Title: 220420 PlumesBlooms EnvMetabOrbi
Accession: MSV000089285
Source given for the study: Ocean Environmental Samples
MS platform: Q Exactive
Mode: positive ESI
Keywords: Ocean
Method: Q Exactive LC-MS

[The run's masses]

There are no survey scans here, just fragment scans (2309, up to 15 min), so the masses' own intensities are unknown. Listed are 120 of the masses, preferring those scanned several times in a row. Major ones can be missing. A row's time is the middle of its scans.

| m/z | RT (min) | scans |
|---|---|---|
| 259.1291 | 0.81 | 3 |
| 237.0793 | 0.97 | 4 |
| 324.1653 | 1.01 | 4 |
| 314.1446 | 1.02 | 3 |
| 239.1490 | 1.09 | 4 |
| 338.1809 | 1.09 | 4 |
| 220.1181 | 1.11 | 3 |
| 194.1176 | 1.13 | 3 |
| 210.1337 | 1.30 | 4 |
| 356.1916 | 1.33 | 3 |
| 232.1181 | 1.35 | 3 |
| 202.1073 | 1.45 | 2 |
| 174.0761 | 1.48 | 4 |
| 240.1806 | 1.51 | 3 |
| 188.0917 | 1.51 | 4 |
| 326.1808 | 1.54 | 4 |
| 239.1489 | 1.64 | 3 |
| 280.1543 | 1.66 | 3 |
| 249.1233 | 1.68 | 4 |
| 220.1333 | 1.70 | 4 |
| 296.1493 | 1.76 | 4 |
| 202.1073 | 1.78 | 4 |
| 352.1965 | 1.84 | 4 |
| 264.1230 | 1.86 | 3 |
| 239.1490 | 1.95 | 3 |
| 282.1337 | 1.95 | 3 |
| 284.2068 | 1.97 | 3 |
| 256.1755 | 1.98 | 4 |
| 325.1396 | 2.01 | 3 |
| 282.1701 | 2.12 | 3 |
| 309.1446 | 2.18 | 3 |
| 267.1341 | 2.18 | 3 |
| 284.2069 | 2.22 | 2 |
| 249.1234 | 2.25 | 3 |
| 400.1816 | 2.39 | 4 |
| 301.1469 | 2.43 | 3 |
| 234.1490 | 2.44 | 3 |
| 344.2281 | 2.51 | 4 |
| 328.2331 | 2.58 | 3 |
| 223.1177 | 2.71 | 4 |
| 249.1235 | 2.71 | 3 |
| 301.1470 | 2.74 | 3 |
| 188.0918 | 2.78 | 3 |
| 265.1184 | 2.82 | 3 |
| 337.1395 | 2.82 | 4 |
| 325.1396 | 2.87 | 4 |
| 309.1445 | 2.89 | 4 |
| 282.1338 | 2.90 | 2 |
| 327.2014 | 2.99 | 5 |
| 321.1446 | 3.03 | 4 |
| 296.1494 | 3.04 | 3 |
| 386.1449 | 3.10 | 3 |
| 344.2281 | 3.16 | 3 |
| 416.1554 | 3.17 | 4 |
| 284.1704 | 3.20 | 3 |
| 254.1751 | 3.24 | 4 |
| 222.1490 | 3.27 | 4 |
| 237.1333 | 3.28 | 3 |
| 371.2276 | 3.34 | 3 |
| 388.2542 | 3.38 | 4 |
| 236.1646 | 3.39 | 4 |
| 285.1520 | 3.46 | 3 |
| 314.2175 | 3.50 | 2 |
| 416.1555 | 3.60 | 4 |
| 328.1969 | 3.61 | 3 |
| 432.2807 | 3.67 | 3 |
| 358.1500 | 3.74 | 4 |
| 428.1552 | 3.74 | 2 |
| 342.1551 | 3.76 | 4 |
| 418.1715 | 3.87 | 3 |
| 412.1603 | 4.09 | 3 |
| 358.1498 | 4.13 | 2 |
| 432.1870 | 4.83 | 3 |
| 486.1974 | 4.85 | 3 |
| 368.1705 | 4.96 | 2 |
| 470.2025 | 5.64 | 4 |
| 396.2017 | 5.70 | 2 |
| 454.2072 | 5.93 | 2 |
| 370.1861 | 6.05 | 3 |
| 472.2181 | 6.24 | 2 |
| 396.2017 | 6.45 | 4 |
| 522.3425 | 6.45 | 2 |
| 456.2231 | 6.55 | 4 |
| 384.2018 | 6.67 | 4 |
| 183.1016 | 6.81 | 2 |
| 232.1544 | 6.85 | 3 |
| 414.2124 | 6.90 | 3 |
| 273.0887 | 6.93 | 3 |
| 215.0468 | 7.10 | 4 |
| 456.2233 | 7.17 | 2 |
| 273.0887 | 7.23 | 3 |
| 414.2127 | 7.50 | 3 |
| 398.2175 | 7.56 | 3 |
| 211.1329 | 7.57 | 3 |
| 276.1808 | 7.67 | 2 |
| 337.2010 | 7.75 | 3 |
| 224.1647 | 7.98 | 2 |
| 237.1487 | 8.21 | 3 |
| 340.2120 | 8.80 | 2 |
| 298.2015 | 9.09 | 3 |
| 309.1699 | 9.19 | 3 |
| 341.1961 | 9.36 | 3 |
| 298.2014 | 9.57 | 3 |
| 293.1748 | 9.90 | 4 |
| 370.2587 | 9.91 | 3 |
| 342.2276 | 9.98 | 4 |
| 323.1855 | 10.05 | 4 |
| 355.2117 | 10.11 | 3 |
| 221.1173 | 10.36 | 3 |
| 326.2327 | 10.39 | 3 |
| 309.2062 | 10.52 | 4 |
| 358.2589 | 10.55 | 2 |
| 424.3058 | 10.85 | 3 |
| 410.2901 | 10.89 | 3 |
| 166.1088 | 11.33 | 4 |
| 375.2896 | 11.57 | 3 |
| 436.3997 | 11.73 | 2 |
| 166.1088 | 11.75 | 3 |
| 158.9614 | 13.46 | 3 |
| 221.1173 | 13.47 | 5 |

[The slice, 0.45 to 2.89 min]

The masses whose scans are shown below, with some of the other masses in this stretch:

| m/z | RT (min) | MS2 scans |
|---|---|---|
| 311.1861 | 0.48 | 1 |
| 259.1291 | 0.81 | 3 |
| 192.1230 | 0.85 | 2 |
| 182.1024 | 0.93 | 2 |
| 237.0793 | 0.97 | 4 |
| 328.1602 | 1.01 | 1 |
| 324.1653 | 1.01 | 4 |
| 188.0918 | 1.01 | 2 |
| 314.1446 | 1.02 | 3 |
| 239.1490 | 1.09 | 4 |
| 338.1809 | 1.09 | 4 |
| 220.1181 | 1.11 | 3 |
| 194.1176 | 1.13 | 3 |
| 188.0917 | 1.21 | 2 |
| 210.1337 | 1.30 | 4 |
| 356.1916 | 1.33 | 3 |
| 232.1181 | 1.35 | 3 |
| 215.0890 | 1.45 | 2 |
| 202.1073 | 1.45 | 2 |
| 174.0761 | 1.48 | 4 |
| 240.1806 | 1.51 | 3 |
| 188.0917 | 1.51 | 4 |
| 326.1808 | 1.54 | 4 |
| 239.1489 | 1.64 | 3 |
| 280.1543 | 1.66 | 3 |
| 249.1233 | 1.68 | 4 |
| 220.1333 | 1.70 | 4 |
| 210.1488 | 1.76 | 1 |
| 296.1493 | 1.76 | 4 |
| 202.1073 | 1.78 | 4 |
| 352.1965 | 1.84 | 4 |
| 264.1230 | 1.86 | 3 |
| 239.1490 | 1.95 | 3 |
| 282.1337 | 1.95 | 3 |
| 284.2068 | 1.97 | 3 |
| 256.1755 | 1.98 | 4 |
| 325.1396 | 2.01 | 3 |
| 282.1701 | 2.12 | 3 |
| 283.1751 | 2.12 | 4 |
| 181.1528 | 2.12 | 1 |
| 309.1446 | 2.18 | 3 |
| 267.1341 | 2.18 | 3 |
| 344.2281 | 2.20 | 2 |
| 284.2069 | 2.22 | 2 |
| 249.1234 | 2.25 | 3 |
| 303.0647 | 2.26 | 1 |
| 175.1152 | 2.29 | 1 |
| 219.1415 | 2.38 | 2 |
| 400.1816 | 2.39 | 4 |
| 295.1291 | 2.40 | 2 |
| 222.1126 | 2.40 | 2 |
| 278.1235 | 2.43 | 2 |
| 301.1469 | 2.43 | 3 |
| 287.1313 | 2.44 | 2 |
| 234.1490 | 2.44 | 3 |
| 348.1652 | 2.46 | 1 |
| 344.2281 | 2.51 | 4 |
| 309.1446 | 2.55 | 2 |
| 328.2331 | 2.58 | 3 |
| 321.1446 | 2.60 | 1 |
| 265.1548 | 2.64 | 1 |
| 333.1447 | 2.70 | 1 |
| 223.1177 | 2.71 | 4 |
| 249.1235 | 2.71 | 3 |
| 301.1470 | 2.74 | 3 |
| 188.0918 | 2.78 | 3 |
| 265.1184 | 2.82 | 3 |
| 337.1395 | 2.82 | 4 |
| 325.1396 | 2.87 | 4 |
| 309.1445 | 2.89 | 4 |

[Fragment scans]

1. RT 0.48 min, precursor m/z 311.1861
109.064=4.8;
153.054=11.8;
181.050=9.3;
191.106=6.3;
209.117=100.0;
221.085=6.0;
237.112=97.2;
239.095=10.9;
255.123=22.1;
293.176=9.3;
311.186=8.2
Likely formula C17H26O5 ([M+H]+, ion C17H27O5+). Estimated probability 0.83.
Peaks: 109.064: C7H9O+; 153.054: C8H9O3+; 181.050: C9H9O4+; 191.106: C12H15O2+; 209.117: C12H17O3+; 237.112: C13H17O4+ (C4H10O lost); 255.123: C13H19O5+ (C4H8 lost); 293.176: C17H25O4+ (H2O lost); 311.186: C17H27O5+ precursor

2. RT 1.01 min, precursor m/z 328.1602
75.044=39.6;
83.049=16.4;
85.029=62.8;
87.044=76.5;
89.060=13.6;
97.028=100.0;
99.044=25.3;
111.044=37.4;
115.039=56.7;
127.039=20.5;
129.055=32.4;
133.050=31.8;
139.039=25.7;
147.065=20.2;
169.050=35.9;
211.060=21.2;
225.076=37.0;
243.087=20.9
Likely formula C12H22O9 ([M+NH4]+, ion C12H26NO9+). Estimated probability 0.98. Class: Organooxygen compounds.
Peaks: 75.044: C3H7O2+; 83.049: C5H7O+; 85.029: C4H5O2+; 87.044: C4H7O2+; 89.060: C4H9O2+; 97.028: C5H5O2+; 99.044: C5H7O2+; 111.044: C6H7O2+; 115.039: C5H7O3+; 127.039: C6H7O3+; 129.055: C6H9O3+; 133.050: C5H9O4+; 139.039: C7H7O3+; 147.065: C6H11O4+; 169.050: C8H9O4+; 211.060: C10H11O5+; 225.076: C11H13O5+; 243.087: C11H15O6+

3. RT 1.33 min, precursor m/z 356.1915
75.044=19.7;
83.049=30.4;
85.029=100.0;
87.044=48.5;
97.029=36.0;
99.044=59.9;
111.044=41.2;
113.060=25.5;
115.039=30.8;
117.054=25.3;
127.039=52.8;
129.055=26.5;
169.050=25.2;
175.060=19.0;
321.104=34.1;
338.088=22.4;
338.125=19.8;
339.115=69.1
Likely formula C14H26O9 ([M+NH4]+, ion C14H30NO9+). Estimated probability 0.90.
Peaks: 75.044: C3H7O2+; 83.049: C5H7O+; 85.029: C4H5O2+; 87.044: C4H7O2+; 97.029: C5H5O2+; 99.044: C5H7O2+; 111.044: C6H7O2+; 113.060: C6H9O2+; 115.039: C5H7O3+; 117.054: C5H9O3+; 127.039: C6H7O3+; 129.055: C6H9O3+; 169.050: C8H9O4+; 175.060: C7H11O5+

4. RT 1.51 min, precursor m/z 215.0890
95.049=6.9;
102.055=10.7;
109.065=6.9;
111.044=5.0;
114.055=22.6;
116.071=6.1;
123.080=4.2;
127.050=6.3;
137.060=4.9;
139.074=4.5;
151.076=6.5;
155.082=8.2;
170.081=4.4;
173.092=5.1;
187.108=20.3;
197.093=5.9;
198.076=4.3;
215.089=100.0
Small ions: 173.092 C7H13N2O3+, 170.081 C8H12NO3+, 155.082 C7H11N2O2+.

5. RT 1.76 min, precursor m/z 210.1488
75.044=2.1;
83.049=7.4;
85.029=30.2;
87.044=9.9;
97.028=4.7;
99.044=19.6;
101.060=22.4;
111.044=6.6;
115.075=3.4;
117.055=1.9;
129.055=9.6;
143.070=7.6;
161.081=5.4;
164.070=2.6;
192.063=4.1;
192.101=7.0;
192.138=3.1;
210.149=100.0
Composition C12H20NO2+; not identified further. Estimated probability 0.99.
Peaks: 75.044: C3H7O2+; 83.049: C5H7O+; 85.029: C4H5O2+; 87.044: C4H7O2+; 97.028: C5H5O2+; 99.044: C5H7O2+; 101.060: C5H9O2+; 111.044: C6H7O2+ (C6H13N lost); 115.075: C6H11O2+ (C6H9N lost); 192.138: C12H18NO+ (H2O lost); 210.149: C12H20NO2+ precursor

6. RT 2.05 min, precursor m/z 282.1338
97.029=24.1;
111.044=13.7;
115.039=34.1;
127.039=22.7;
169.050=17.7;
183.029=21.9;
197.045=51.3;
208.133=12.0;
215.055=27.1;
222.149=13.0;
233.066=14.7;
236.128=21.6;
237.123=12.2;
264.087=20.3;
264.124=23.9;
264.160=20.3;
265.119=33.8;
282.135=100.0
Best ion formula, uncertain: C14H20NO5+. Estimated probability 0.82.
Peaks: 97.029: C5H5O2+; 111.044: C6H7O2+; 115.039: C5H7O3+; 127.039: C6H7O3+; 169.050: C8H9O4+; 183.029: C8H7O5+ (C6H13N lost); 197.045: C9H9O5+ (C5H11N lost); 208.133: C12H18NO2+ (C2H2O3 lost); 236.128: C13H18NO3+ (CH2O2 lost); 264.124: C14H18NO4+ (H2O lost); 282.135: C14H20NO5+ precursor

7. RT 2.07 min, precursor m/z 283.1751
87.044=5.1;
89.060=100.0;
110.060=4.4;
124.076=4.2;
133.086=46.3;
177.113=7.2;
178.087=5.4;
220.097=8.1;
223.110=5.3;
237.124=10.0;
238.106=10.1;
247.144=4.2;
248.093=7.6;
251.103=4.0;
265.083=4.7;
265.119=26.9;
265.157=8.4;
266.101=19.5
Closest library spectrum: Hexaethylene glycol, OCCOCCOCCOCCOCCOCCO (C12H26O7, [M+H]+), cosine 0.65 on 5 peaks; too weak to name it. Candidate ion formulas, none certain: C12H27O7+, score 0.12. Small ions: 133.086 C6H13O3+, 89.060 C4H9O2+.

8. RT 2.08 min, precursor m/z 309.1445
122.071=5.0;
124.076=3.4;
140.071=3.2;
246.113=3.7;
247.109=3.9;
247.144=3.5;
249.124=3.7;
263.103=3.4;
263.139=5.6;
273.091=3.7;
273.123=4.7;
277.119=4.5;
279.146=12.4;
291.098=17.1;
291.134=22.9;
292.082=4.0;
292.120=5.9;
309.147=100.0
Losses from the precursor: H2O to 291.134, CH4O to 277.119, 2 H2O to 273.123, CH2O2 to 263.139. Small ions: 140.071 C7H10NO2+, 124.076 C7H10NO+, 122.071 C6H8N3+.

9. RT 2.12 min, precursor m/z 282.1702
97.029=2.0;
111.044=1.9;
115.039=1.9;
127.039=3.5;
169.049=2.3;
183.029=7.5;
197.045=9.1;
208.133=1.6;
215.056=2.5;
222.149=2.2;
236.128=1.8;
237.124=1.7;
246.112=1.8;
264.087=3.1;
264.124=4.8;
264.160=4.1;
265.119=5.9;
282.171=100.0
Composition C15H24NO4+; not identified further. A better scan would help confirm this.

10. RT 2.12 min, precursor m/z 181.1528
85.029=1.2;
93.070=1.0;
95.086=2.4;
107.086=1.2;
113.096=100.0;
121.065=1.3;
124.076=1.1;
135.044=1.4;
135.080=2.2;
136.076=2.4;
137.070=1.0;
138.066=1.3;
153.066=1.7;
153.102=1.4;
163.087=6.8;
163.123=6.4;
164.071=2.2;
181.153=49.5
Unknown.

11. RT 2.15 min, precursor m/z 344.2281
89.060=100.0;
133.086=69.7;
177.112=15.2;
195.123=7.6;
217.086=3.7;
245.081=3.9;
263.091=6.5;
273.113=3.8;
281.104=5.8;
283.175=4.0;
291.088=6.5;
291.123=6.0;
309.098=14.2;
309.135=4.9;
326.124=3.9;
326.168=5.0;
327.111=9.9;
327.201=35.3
[M+NH4]+ of C14H30O8; probably heptaethylene glycol, OCCOCCOCCOCCOCCOCCOCCO or a near isomer. Estimated probability 0.89.
Peaks: 89.060: C4H9O2+; 133.086: C6H13O3+; 177.112: C8H17O4+; 195.123: C8H19O5+; 283.175: C12H27O7+ (C2H7NO lost); 327.201: C14H31O8+ (NH3 lost)
Chance of each structure for C14H30O8 [M+NH4]+: heptaethylene glycol, OCCOCCOCCOCCOCCOCCOCCO, p=14%; not listed, p=86%

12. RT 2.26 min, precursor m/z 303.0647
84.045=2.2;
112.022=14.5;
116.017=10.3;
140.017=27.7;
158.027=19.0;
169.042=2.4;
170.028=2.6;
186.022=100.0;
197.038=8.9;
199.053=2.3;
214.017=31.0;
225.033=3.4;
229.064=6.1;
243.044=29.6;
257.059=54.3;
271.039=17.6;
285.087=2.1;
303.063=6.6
Likely formula C11H14N2O6S ([M+H]+, ion C11H15N2O6S+). Estimated probability 0.97. Class: Carboxylic acids and derivatives.
Peaks: 112.022: C5H6NS+; 116.017: C4H6NOS+; 140.017: C6H6NOS+; 158.027: C6H8NO2S+; 186.022: C7H8NO3S+; 197.038: C8H9N2O2S+; 214.017: C8H8NO4S+ (C3H7NO2 lost); 229.064: C9H13N2O3S+ (C2H2O3 lost); 243.044: C9H11N2O4S+ (C2H4O2 lost); 257.059: C10H13N2O4S+ (CH2O2 lost); 271.039: C10H11N2O5S+ (CH4O lost); 303.063: C11H15N2O6S+ precursor

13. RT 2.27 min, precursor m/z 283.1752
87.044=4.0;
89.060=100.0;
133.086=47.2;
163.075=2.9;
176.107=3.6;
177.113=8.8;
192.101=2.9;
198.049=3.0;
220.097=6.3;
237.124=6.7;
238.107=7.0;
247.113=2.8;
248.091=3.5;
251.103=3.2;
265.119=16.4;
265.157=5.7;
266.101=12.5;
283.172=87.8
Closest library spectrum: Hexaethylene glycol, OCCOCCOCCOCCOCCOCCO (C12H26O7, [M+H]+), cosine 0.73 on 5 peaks; too weak to name it. Candidate ion formulas, none certain: C12H27O7+, score 0.50. If right, neutral C12H26O7, [M+H]+. Under C12H27O7+: assigned product ions: 177.113 C8H17O4+, 133.086 C6H13O3+, 89.060 C4H9O2+.

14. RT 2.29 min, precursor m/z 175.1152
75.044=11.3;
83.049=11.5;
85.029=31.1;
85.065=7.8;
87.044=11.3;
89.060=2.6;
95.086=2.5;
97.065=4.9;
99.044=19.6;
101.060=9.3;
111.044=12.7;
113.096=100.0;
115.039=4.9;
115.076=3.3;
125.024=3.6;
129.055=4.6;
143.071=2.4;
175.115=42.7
Composition C9H19OS+; not identified further. Estimated probability 0.94.
Peaks: 83.049: C5H7O+; 85.065: C5H9O+ (C4H10S lost); 97.065: C6H9O+; 113.096: C7H13O+ (C2H6S lost); 175.115: C9H19OS+ precursor

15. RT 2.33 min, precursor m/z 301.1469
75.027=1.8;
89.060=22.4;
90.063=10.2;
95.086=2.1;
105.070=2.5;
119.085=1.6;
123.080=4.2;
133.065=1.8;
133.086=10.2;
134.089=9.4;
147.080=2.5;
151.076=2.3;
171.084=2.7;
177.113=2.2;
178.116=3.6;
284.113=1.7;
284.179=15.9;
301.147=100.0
Small ions: 151.076 C9H11O2+, 133.086 C6H13O3+, 123.080 C8H11O+, 119.085 C9H11+, 105.070 C8H9+, 95.086 C7H11+, 89.060 C4H9O2+.

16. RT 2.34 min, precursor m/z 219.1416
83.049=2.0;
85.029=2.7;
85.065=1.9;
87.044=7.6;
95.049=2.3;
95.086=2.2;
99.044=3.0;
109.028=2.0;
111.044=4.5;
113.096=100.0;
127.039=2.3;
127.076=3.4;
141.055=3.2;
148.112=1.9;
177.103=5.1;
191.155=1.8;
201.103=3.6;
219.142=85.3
Best ion formula, uncertain: C11H23O2S+. Estimated probability 0.56.
Peaks: 87.044: C4H7O2+; 113.096: C7H13O+; 219.142: C11H23O2S+ precursor

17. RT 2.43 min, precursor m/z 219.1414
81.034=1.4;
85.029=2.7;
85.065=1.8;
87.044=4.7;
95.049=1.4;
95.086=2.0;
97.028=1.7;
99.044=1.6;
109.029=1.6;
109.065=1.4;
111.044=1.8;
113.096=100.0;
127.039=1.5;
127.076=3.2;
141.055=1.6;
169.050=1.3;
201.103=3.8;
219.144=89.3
Candidate ion formulas, none certain: C11H23O2S+, score 0.73. If right, neutral C11H22O2S, [M+H]+. Under C11H23O2S+: assigned ions: 113.096 C7H13O+, 87.044 C4H7O2+.

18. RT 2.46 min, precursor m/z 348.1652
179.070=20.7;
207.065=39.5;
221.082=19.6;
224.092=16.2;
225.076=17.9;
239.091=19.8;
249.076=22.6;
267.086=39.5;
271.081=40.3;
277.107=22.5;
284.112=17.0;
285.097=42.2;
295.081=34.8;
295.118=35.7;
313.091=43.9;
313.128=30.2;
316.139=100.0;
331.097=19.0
Composition C15H26NO8+; not identified further. Estimated probability 0.94.
Peaks: 179.070: C10H11O3+; 221.082: C12H13O4+; 239.091: C12H15O5+; 249.076: C13H13O5+; 267.086: C13H15O6+; 271.081: C12H15O7+; 277.107: C15H17O5+; 285.097: C13H17O7+; 295.118: C15H19O6+ (2 H2O + NH3 lost); 313.128: C15H21O7+ (H2O + NH3 lost); 316.139: C14H22NO7+ (CH4O lost)

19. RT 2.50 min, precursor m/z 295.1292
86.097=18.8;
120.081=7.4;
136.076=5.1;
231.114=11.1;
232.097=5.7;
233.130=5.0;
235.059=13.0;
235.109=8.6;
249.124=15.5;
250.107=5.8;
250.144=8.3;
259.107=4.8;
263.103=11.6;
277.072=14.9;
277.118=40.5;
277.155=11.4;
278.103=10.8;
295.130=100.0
Likely formula C14H18N2O5 ([M+H]+, ion C14H19N2O5+). Estimated probability 0.77.
Peaks: 86.097: C5H12N+; 120.081: C8H10N+; 136.076: C8H10NO+; 232.097: C13H14NO3+ (CH5NO2 lost); 235.059: C12H11O5+ (C2H8N2 lost); 235.109: C12H15N2O3+ (C2H4O2 lost); 249.124: C13H17N2O3+ (CH2O2 lost); 250.107: C13H16NO4+ (CH3NO lost); 259.107: C14H15N2O3+ (2 H2O lost); 263.103: C13H15N2O4+ (CH4O lost); 277.118: C14H17N2O4+ (H2O lost); 278.103: C14H16NO5+ (NH3 lost); 295.130: C14H19N2O5+ precursor

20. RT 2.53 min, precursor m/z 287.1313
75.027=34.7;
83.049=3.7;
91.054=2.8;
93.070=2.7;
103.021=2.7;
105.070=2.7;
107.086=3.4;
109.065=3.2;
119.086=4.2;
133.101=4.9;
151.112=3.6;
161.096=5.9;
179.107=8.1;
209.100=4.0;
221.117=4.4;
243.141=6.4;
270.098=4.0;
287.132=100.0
Best ion formula, uncertain: C14H23O4S+. Estimated probability 0.52.
Peaks: 75.027: C3H7S+; 83.049: C5H7O+; 91.054: C7H7+; 93.070: C7H9+; 103.021: C4H7OS+; 105.070: C8H9+; 107.086: C8H11+; 109.065: C7H9O+; 119.086: C9H11+; 133.101: C10H13+; 151.112: C10H15O+; 161.096: C11H13O+; 179.107: C11H15O2+; 209.100: C12H17OS+ (C2H6O3 lost); 221.117: C13H17O3+; 243.141: C13H23O2S+ (CO2 lost); 287.132: C14H23O4S+ precursor

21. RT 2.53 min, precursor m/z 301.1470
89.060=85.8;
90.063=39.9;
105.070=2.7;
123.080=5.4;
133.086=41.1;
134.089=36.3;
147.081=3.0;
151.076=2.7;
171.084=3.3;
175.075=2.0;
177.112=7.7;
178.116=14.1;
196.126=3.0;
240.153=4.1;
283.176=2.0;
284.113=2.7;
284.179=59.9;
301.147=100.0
Small ions: 133.086 C6H13O3+, 123.080 C8H11O+, 89.060 C4H9O2+.

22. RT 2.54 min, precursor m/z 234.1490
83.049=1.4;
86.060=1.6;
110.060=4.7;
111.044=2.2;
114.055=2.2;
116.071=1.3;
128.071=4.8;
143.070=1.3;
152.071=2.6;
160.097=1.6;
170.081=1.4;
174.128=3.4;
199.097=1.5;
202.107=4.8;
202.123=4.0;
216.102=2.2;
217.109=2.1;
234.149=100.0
Best ion formula, uncertain: C14H20NO2+. Estimated probability 0.64.
Peaks: 83.049: C5H7O+; 86.060: C4H8NO+; 110.060: C6H8NO+; 111.044: C6H7O2+; 114.055: C5H8NO2+; 116.071: C5H10NO2+; 128.071: C6H10NO2+; 152.071: C8H10NO2+ (C6H10 lost); 174.128: C12H16N+ (C2H4O2 lost); 202.123: C13H16NO+ (CH4O lost); 234.149: C14H20NO2+ precursor

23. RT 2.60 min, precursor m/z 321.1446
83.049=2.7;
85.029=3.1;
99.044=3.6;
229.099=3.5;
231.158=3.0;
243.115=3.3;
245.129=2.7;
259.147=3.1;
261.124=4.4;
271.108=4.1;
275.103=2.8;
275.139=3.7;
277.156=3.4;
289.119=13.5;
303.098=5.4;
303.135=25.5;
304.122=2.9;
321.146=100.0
Composition C16H21N2O5+; not identified further.

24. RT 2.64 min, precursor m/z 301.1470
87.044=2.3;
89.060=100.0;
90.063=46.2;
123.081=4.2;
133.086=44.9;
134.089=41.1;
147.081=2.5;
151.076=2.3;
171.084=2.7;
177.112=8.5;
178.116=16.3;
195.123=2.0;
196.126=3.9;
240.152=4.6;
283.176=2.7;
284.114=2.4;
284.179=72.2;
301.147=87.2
Small ions: 133.086 C6H13O3+, 89.060 C4H9O2+.

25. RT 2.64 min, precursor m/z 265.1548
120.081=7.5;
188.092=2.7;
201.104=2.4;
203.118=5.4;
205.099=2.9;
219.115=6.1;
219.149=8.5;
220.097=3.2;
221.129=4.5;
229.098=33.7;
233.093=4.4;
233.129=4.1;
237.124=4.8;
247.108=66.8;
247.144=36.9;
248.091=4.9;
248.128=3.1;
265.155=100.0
Composition C14H21N2O3+; not identified further. A better scan would help confirm this.

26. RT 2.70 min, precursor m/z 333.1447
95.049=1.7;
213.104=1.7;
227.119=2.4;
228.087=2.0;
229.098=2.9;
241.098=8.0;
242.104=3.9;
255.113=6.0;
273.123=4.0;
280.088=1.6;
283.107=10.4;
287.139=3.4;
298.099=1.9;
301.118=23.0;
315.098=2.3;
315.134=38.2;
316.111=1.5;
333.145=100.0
Likely formula C17H20N2O5 ([M+H]+, ion C17H21N2O5+). Estimated probability 0.88.
Peaks: 95.049: C6H7O+; 227.119: C14H15N2O+; 228.087: C10H14NO5+; 229.098: C13H13N2O2+; 241.098: C14H13N2O2+ (C3H8O3 lost); 255.113: C15H15N2O2+ (C2H6O3 lost); 273.123: C15H17N2O3+ (C2H4O2 lost); 283.107: C16H15N2O3+; 287.139: C16H19N2O3+ (CH2O2 lost); 301.118: C16H17N2O4+ (CH4O lost); 315.134: C17H19N2O4+ (H2O lost); 333.145: C17H21N2O5+ precursor

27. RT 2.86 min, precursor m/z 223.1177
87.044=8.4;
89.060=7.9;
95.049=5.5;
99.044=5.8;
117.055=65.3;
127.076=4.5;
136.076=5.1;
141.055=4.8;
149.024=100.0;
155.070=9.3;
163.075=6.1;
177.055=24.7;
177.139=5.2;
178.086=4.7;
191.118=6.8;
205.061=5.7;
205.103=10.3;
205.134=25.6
Composition C9H19O6+; not identified further. A better scan would help confirm this.

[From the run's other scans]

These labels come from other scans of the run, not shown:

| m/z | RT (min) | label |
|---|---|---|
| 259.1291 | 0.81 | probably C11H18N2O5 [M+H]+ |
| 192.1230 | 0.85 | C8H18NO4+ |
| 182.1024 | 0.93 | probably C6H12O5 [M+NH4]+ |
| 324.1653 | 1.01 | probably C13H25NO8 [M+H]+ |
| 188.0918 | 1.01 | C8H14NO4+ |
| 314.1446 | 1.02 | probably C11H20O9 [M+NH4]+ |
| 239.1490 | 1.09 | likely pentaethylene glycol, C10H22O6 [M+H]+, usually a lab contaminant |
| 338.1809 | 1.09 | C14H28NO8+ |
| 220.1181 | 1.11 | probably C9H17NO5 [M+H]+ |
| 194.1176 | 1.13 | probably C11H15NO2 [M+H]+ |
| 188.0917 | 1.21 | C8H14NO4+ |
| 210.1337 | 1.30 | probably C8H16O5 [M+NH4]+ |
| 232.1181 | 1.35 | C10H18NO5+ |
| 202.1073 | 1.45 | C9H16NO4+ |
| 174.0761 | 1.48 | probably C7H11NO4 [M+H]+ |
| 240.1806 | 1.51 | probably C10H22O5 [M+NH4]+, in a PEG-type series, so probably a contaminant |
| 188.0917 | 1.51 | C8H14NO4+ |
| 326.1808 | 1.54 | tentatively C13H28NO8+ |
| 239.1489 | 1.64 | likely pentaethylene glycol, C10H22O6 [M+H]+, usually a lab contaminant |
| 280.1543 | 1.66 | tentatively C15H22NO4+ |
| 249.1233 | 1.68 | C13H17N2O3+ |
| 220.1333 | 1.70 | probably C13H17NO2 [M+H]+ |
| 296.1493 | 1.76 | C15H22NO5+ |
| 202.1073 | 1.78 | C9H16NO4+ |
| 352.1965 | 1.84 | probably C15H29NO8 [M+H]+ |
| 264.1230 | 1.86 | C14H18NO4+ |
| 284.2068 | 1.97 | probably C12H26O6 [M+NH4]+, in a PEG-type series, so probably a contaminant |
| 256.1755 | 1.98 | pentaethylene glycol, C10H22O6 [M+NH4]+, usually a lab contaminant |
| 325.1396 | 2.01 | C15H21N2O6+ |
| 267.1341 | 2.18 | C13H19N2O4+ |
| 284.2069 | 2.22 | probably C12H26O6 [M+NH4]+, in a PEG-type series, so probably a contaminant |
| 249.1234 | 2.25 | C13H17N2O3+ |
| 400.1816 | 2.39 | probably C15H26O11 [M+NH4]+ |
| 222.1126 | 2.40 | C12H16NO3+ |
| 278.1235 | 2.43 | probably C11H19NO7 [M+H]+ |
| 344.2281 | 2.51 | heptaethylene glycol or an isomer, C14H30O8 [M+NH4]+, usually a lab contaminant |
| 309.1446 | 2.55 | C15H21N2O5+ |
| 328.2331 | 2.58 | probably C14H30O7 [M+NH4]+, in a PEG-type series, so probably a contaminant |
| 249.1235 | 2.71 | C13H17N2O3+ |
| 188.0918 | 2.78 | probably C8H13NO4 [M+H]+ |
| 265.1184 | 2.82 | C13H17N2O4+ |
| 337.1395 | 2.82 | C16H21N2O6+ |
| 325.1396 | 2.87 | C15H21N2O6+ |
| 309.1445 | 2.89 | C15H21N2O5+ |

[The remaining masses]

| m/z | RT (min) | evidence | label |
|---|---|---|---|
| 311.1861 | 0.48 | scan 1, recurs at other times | probably C17H26O5 [M+H]+ (perhaps background, or a peak's tail) |
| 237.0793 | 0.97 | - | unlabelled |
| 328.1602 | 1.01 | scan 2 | probably C12H22O9 [M+NH4]+ |
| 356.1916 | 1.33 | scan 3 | probably C14H26O9 [M+NH4]+ |
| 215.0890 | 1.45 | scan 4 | unlabelled |
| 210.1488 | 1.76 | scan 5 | C12H20NO2+ |
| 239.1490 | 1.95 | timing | probably [M+H]+ of the molecule that gives 256.1755 (pentaethylene glycol), usually a lab contaminant |
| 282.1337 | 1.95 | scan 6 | tentatively C14H20NO5+ |
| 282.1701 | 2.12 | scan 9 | probably C15H24NO4+ |
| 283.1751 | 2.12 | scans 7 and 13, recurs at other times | unlabelled (perhaps background, or a peak's tail) |
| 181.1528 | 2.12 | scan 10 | unlabelled |
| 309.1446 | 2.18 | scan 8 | unlabelled |
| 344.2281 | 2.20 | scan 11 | likely heptaethylene glycol or an isomer, C14H30O8 [M+NH4]+, usually a lab contaminant |
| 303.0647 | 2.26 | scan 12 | probably C11H14N2O6S [M+H]+ |
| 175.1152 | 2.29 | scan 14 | C9H19OS+ |
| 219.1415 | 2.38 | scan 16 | tentatively C11H23O2S+ |
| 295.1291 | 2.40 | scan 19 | probably C14H18N2O5 [M+H]+ |
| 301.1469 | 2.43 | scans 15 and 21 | unlabelled |
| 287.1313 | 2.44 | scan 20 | tentatively C14H23O4S+ |
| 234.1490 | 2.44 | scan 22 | tentatively C14H20NO2+ |
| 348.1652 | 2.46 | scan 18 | C15H26NO8+ |
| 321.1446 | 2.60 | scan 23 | probably C16H21N2O5+ |
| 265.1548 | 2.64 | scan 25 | probably C14H21N2O3+ |
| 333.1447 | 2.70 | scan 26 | probably C17H20N2O5 [M+H]+ |
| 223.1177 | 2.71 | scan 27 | probably C9H19O6+ |
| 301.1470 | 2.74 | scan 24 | unlabelled |

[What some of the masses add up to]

- At 1.98 min, 2 masses probably come from one molecule, pentaethylene glycol (C10H22O6), usually a lab contaminant: 256.1755 [M+NH4]+ and 239.1490 [M+H]+.